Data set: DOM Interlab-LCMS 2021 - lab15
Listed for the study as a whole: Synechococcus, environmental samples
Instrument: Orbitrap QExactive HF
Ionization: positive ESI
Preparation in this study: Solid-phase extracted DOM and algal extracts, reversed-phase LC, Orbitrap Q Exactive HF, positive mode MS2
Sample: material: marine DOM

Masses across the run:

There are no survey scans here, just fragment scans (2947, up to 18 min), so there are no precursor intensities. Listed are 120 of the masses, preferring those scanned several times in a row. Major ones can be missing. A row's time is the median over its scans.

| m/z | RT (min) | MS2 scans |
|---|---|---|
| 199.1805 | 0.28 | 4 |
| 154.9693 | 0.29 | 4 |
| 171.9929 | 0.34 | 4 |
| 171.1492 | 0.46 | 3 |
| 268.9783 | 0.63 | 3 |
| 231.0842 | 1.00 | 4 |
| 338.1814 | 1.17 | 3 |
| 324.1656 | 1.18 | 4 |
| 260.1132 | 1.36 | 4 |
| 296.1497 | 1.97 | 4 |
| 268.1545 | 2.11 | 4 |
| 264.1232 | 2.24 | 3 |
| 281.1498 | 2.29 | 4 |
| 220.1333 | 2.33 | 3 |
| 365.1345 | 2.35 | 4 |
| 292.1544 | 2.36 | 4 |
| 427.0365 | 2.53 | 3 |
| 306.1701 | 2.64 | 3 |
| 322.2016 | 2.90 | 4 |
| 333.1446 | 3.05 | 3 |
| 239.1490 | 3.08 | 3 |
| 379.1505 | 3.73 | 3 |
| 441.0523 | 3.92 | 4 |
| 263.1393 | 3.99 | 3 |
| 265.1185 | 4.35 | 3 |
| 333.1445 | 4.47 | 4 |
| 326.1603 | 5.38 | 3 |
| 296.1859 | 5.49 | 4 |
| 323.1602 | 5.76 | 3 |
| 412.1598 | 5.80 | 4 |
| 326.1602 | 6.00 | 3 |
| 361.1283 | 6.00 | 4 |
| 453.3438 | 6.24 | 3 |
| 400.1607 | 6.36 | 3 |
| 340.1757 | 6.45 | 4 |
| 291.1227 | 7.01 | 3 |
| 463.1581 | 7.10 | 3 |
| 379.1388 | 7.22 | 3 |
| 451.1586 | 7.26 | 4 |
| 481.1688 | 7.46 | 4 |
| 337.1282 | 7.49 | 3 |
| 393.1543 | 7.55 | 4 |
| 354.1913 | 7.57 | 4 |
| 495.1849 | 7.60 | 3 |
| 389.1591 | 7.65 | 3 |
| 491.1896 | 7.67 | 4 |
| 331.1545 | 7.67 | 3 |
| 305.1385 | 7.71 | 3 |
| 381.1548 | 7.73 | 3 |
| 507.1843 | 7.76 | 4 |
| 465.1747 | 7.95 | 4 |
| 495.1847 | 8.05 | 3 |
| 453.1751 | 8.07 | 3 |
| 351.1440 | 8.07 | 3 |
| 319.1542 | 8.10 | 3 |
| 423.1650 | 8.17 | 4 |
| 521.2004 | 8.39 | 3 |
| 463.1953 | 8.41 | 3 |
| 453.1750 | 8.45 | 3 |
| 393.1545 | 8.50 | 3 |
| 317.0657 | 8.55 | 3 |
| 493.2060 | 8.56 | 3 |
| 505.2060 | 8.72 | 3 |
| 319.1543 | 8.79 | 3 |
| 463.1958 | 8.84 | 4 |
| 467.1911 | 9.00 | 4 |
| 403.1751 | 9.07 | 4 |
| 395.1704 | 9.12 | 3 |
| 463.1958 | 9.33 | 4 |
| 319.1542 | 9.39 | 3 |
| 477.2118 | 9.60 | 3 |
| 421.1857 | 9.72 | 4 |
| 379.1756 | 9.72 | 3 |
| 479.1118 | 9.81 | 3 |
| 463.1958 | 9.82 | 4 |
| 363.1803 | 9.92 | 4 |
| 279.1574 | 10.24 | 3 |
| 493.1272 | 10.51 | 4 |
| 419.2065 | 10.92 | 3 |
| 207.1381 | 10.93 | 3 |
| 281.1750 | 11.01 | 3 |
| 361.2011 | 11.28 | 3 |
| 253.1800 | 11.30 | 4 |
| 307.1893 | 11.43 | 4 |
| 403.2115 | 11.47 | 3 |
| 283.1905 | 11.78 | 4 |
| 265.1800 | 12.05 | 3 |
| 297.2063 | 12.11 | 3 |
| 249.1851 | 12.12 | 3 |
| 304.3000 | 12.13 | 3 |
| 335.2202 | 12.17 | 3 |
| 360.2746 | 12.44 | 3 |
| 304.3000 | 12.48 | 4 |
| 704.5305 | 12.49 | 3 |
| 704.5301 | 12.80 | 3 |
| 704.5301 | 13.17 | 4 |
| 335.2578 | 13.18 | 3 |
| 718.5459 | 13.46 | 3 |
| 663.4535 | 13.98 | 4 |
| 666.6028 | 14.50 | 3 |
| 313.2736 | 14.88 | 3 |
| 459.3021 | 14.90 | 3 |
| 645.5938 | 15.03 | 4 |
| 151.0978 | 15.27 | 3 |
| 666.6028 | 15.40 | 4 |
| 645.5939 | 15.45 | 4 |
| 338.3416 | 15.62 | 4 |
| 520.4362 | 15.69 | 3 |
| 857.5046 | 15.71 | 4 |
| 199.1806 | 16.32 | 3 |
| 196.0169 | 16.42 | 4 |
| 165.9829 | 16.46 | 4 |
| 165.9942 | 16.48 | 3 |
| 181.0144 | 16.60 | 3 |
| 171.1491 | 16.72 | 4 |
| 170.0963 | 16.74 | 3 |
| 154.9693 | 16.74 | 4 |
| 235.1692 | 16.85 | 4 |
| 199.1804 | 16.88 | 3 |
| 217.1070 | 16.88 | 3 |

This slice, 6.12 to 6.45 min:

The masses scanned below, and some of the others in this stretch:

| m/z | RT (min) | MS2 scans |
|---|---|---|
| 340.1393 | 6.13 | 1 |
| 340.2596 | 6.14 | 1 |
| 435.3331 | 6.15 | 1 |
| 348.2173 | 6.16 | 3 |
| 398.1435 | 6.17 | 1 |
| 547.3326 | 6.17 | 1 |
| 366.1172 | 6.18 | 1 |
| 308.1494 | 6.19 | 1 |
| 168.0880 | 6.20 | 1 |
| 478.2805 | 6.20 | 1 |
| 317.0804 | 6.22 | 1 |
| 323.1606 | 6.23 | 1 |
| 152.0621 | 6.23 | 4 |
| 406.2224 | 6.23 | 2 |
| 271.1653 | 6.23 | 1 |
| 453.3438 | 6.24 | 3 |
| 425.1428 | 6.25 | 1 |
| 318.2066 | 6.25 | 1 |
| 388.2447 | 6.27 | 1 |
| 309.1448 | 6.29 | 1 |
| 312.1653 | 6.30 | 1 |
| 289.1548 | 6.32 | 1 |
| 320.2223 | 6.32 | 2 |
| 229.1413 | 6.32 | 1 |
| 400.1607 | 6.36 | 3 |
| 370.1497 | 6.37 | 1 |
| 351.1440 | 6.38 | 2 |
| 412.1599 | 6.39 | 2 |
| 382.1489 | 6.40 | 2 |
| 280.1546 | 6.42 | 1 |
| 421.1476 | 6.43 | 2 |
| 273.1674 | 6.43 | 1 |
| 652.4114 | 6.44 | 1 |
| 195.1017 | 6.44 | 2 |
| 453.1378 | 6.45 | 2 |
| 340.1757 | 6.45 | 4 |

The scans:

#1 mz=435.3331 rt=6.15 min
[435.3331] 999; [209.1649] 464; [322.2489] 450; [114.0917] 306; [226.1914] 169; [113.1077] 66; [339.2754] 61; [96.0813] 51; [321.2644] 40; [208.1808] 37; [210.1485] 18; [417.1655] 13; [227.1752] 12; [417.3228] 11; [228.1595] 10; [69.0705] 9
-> Ion formula probably C24H43N4O3+. Confidence 0.57.
Annotated peaks: 96.0813 C6H10N+ | 113.1077 C6H13N2+ | 114.0917 C6H12NO+ | 208.1808 C12H22N3+ | 209.1649 C12H21N2O+ | 226.1914 C12H24N3O+ | 322.2489 C18H32N3O2+ (loss of C6H11NO) | 339.2754 C18H35N4O2+ (loss of C6H8O) | 435.3331 C24H43N4O3+ precursor

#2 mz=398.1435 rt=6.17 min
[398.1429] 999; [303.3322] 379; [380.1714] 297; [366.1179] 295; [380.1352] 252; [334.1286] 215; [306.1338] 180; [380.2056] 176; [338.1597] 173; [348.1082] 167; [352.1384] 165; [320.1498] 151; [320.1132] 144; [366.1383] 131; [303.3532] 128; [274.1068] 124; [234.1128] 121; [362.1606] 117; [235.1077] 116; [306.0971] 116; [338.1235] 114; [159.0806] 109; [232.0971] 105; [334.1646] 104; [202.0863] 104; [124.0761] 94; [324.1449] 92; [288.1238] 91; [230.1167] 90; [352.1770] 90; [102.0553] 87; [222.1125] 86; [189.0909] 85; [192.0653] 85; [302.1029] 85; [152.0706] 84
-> Mass differences fit H2O to 380.1352, CH4O to 366.1179, CH2O2 to 352.1384, CH2O2 + H2O to 334.1286. Low-mass fragments fit 124.0761 C7H10NO+, 102.0553 C4H8NO2+.

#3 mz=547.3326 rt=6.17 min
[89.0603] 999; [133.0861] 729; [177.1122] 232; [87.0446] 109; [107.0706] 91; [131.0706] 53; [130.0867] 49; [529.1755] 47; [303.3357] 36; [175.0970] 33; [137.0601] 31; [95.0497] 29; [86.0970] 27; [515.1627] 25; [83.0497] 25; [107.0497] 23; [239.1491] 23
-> [M+H]+ of C24H50O13, probably dodecaethylene glycol, OCCOCCOCCOCCOCCOCCOCCOCCOCCOCCOCCOCCO. Confidence 0.81. Class: Organooxygen compounds.
Annotated peaks: 87.0446 C4H7O2+ | 89.0603 C4H9O2+ from *CCOCCO | 107.0706 C4H11O3+ from *OCCOCCO | 131.0706 C6H11O3+ | 133.0861 C6H13O3+ from *CCOCCOCCO | 177.1122 C8H17O4+ from *CCOCCOCCOCCO
Candidates for C24H50O13 [M+H]+, with the chance of each: dodecaethylene glycol, OCCOCCOCCOCCOCCOCCOCCOCCOCCOCCOCCOCCO: 0.81 | other: 0.19

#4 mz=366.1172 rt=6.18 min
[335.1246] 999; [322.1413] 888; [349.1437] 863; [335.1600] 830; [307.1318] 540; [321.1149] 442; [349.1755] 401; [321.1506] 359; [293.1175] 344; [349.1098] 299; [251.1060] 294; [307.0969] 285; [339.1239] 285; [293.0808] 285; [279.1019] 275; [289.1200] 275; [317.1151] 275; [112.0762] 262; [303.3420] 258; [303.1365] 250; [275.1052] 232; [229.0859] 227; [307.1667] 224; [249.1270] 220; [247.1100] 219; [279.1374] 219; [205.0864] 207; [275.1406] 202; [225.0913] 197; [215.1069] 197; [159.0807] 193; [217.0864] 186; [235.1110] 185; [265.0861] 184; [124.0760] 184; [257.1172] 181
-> Likely calcium adduct ion: CaC17H26O4S+. Confidence 0.60.

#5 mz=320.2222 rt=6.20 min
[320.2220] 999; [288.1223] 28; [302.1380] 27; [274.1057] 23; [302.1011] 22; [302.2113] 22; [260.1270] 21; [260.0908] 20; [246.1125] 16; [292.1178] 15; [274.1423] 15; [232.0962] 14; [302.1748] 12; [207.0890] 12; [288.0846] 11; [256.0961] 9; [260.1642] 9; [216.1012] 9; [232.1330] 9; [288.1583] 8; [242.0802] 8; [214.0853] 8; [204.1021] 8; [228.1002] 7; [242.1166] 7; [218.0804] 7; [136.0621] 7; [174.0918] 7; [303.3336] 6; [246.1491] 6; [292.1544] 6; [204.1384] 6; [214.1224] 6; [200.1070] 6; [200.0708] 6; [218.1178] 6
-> Unknown.

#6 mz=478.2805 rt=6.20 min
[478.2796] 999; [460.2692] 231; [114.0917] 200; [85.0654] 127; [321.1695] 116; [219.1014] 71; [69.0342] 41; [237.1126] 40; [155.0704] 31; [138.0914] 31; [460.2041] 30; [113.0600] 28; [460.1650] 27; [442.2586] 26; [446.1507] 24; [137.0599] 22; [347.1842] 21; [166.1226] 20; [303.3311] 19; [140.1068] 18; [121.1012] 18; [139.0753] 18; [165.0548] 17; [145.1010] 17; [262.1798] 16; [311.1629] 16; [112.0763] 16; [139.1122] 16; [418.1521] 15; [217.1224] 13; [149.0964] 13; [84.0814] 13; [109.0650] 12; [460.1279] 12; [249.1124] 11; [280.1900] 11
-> Low-mass fragments fit 149.0964 C10H13O+, 139.1122 C9H15O+, 121.1012 C9H13+, 114.0917 C6H12NO+, 113.0600 C6H9O2+, 112.0763 C6H10NO+, 109.0650 C7H9O+, 85.0654 C5H9O+, 84.0814 C5H10N+, 69.0342 C4H5O+.

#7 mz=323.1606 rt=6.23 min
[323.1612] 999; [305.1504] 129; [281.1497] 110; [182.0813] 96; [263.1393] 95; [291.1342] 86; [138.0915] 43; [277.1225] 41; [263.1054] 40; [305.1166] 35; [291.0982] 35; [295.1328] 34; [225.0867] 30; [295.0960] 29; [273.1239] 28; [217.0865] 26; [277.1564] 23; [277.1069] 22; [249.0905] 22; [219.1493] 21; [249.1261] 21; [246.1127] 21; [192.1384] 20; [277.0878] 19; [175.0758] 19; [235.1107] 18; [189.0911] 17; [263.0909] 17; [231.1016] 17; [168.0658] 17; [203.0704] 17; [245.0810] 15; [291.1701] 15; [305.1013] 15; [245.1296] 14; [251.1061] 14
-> Likely formula C16H22N2O5 ([M+H]+, ion C16H23N2O5+). Confidence 0.85.
Annotated peaks: 138.0915 C8H12NO+ (loss of C8H11NO4) | 168.0658 C8H10NO3+ (loss of C8H13NO2) | 175.0758 C11H11O2+ (loss of C5H12N2O3) | 182.0813 C9H12NO3+ (loss of C7H11NO2) | 189.0911 C12H13O2+ (loss of C4H10N2O3) | 192.1384 C12H18NO+ (loss of C4H5NO4) | 203.0704 C12H11O3+ (loss of C4H12N2O2) | 217.0865 C13H13O3+ (loss of C3H10N2O2) | 219.1493 C13H19N2O+ (loss of C3H4O4) | 231.1016 C14H15O3+ (loss of C2H8N2O2) | 245.0810 C14H13O4+ | 245.1296 C14H17N2O2+ (loss of C2H6O3) | 246.1127 C14H16NO3+ (loss of C2H7NO2) | 263.1393 C14H19N2O3+ (loss of C2H4O2) | 273.1239 C15H17N2O3+ | 277.1564 C15H21N2O3+ (loss of CH2O2) | 281.1497 C14H21N2O4+ (loss of C2H2O) | 291.1342 C15H19N2O4+ (loss of CH4O) | 305.1504 C16H21N2O4+ (loss of H2O) | 323.1612 C16H23N2O5+ precursor
Candidates for C16H22N2O5 [M+H]+, with the chance of each: CCOC(=O)Cc1cc(NC(C)=O)c(CC(=O)OCC)cc1N: 0.12 | CCOC(=O)c1ccc(N2CCOCC2)c(NC(=O)COC)c1 (in silico): 0.11 | CCN1C(=O)COCC1C(O)c1ccc(NC(=O)COC)cc1: 0.05 | other: 0.72

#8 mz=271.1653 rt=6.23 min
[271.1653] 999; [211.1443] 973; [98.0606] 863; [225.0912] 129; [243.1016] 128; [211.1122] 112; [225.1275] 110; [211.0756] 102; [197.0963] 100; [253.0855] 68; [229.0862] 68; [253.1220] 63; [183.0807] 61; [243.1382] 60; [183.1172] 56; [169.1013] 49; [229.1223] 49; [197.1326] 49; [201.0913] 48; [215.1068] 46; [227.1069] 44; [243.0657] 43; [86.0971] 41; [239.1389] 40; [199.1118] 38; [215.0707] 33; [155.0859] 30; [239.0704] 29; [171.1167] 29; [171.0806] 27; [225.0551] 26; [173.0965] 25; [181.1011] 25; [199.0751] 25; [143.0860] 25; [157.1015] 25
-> Ion formula probably C13H23N2O4+. This ion alone may not settle the call. Confidence 0.82.
Annotated peaks: 86.0971 C5H12N+ (loss of C8H11NO4) | 98.0606 C5H8NO+ (loss of C8H15NO3) | 211.1443 C11H19N2O2+ (loss of C2H4O2) | 271.1653 C13H23N2O4+ precursor

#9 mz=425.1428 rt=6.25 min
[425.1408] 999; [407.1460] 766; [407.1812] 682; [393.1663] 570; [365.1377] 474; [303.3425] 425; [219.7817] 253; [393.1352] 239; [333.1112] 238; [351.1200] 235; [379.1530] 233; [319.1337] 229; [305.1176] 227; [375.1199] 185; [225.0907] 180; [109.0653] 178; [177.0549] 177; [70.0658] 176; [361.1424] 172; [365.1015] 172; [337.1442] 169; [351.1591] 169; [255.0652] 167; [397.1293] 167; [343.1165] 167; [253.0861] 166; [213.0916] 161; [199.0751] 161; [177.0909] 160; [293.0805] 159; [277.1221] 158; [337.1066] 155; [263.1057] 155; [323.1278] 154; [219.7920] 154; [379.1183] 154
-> Low-mass fragments fit 109.0653 C7H9O+, 70.0658 C4H8N+. Often a marker: 70.0658 (proline immonium); isomers are possible.

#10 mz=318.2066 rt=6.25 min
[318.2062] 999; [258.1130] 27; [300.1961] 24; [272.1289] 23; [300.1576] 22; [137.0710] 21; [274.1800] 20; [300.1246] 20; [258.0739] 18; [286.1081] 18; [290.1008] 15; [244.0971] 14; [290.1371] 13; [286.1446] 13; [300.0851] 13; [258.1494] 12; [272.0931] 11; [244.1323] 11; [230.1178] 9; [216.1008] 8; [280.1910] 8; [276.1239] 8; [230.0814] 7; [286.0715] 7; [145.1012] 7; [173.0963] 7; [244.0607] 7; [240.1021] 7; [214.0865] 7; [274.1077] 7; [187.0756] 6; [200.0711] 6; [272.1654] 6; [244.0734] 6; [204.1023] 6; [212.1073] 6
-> Ion formula probably C19H28NO3+. This scan alone may not settle the call.

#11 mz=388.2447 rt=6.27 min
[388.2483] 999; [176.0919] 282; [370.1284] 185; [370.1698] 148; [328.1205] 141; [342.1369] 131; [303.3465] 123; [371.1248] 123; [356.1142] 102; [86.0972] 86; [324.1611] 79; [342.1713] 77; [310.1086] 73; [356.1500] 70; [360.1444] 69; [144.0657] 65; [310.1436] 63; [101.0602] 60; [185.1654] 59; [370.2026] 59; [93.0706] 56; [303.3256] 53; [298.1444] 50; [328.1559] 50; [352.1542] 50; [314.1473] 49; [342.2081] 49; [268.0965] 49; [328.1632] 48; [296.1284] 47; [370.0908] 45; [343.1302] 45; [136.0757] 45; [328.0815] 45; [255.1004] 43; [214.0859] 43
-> Ion formula probably C18H34N3O6+. This scan alone may not settle the call.

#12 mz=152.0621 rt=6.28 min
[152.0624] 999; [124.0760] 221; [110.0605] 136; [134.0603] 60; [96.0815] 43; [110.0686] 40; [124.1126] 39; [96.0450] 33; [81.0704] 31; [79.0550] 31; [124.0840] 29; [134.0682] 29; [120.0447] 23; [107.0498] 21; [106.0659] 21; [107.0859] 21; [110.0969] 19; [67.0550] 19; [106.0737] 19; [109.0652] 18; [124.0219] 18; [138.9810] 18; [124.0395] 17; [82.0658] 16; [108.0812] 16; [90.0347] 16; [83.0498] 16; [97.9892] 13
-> Not annotated.

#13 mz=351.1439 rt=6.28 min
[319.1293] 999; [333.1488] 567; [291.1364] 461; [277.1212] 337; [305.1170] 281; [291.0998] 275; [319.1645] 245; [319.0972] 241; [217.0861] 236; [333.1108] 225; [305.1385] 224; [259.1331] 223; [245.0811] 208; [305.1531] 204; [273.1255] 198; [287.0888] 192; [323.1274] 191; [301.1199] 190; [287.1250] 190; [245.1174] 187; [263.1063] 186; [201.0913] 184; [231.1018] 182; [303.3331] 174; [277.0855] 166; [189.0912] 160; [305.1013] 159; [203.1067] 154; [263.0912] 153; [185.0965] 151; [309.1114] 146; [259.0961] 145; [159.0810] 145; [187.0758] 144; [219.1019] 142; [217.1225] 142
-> Ion formula probably C18H23O7+. This ion alone may not settle the call.

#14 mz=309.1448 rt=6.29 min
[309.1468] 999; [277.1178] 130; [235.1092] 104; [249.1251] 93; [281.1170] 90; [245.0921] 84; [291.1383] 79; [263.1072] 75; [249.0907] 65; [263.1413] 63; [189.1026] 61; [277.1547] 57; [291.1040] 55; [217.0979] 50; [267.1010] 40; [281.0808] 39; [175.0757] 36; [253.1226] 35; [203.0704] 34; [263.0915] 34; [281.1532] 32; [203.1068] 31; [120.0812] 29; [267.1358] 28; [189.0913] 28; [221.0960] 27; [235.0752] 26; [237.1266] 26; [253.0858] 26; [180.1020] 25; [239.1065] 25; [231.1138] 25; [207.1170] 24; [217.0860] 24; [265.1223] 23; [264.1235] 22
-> Likely formula C15H20N2O5 ([M+H]+, ion C15H21N2O5+).

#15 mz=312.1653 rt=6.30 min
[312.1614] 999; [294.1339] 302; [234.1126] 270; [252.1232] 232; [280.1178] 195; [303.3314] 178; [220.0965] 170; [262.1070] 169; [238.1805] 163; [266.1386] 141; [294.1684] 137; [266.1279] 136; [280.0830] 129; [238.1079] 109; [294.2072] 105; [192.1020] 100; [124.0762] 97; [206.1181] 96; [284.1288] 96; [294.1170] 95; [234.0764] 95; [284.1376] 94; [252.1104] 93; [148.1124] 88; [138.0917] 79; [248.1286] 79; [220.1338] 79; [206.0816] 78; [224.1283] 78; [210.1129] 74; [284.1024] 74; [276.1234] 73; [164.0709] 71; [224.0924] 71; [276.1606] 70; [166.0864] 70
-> Ion formula probably C12H26NO8+. This spectrum alone may not be enough to confirm it.

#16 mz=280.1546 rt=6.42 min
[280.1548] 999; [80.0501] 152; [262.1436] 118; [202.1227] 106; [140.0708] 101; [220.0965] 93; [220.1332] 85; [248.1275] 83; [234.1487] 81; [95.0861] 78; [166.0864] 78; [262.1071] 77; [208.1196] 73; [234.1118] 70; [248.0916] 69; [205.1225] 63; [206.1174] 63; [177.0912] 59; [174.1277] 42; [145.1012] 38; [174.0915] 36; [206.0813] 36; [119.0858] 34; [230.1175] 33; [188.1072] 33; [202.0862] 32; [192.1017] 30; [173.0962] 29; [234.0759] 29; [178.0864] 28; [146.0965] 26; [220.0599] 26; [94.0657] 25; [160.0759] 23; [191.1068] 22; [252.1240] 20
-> Ion formula C15H22NO4+; adduct and structure open. Possibly formed in the source. Confidence 0.98.
Annotated peaks: 80.0501 C5H6N+ | 94.0657 C6H8N+ (loss of C9H14O4) | 95.0861 C7H11+ (loss of C8H11NO4) | 119.0858 C9H11+ (loss of C6H11NO4) | 140.0708 C7H10NO2+ (loss of C8H12O2) | 145.1012 C11H13+ (loss of C4H9NO4) | 146.0965 C10H12N+ (loss of C5H10O4) | 160.0759 C10H10NO+ (loss of C5H12O3) | 166.0864 C9H12NO2+ (loss of C6H10O2) | 173.0962 C12H13O+ (loss of C3H9NO3) | 174.0915 C11H12NO+ (loss of C4H10O3) | 174.1277 C12H16N+ (loss of C3H6O4) | 177.0912 C11H13O2+ (loss of C4H9NO2) | 178.0864 C10H12NO2+ (loss of C5H10O2) | 188.1072 C12H14NO+ (loss of C3H8O3) | 191.1068 C12H15O2+ (loss of C3H7NO2) | 192.1017 C11H14NO2+ (loss of C4H8O2) | 202.0862 C12H12NO2+ | 202.1227 C13H16NO+ (loss of C2H6O3) | 205.1225 C13H17O2+ (loss of C2H5NO2) | 206.0813 C11H12NO3+ (loss of C4H10O) | 206.1174 C12H16NO2+ (loss of C3H6O2) | 220.1332 C13H18NO2+ (loss of C2H4O2) | 230.1175 C14H16NO2+ | 252.1240 C13H18NO4+ (loss of C2H4) | 280.1548 C15H22NO4+ precursor

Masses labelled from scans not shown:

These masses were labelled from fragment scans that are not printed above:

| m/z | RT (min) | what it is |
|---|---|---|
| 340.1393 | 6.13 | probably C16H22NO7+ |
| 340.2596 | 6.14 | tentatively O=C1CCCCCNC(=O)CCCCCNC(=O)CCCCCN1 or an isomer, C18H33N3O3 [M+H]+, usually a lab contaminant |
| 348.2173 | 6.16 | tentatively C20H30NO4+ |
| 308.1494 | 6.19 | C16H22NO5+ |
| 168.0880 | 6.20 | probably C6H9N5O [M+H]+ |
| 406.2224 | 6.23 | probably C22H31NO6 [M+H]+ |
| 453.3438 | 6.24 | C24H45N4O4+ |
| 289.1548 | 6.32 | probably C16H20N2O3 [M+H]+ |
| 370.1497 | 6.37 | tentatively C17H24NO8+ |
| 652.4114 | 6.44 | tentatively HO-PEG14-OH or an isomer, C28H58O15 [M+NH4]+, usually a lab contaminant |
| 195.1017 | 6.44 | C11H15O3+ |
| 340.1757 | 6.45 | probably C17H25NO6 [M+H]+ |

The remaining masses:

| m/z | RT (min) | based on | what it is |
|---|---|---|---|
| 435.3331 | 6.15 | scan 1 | tentatively C24H43N4O3+ |
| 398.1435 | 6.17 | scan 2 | not assigned |
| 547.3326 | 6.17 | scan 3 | likely dodecaethylene glycol, C24H50O13 [M+H]+, usually a lab contaminant |
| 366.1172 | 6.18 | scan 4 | probably a calcium adduct ion |
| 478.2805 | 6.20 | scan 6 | not assigned |
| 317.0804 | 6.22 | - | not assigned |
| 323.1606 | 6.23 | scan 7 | probably C16H22N2O5 [M+H]+ |
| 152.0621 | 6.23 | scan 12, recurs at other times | not assigned (perhaps background, or a peak's tail) |
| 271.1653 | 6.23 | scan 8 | tentatively C13H23N2O4+ |
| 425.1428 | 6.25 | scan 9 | not assigned |
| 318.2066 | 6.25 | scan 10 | tentatively C19H28NO3+ |
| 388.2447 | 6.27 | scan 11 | tentatively C18H34N3O6+ |
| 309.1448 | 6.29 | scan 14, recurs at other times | probably C15H20N2O5 [M+H]+ (perhaps background, or a peak's tail) |
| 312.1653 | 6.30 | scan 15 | tentatively C12H26NO8+, in a PEG-type series, so probably a contaminant |
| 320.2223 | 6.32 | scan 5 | not assigned |
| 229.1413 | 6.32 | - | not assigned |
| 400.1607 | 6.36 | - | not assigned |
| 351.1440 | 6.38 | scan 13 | tentatively C18H23O7+ |
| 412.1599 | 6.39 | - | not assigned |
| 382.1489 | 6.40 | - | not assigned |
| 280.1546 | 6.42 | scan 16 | C15H22NO4+ |
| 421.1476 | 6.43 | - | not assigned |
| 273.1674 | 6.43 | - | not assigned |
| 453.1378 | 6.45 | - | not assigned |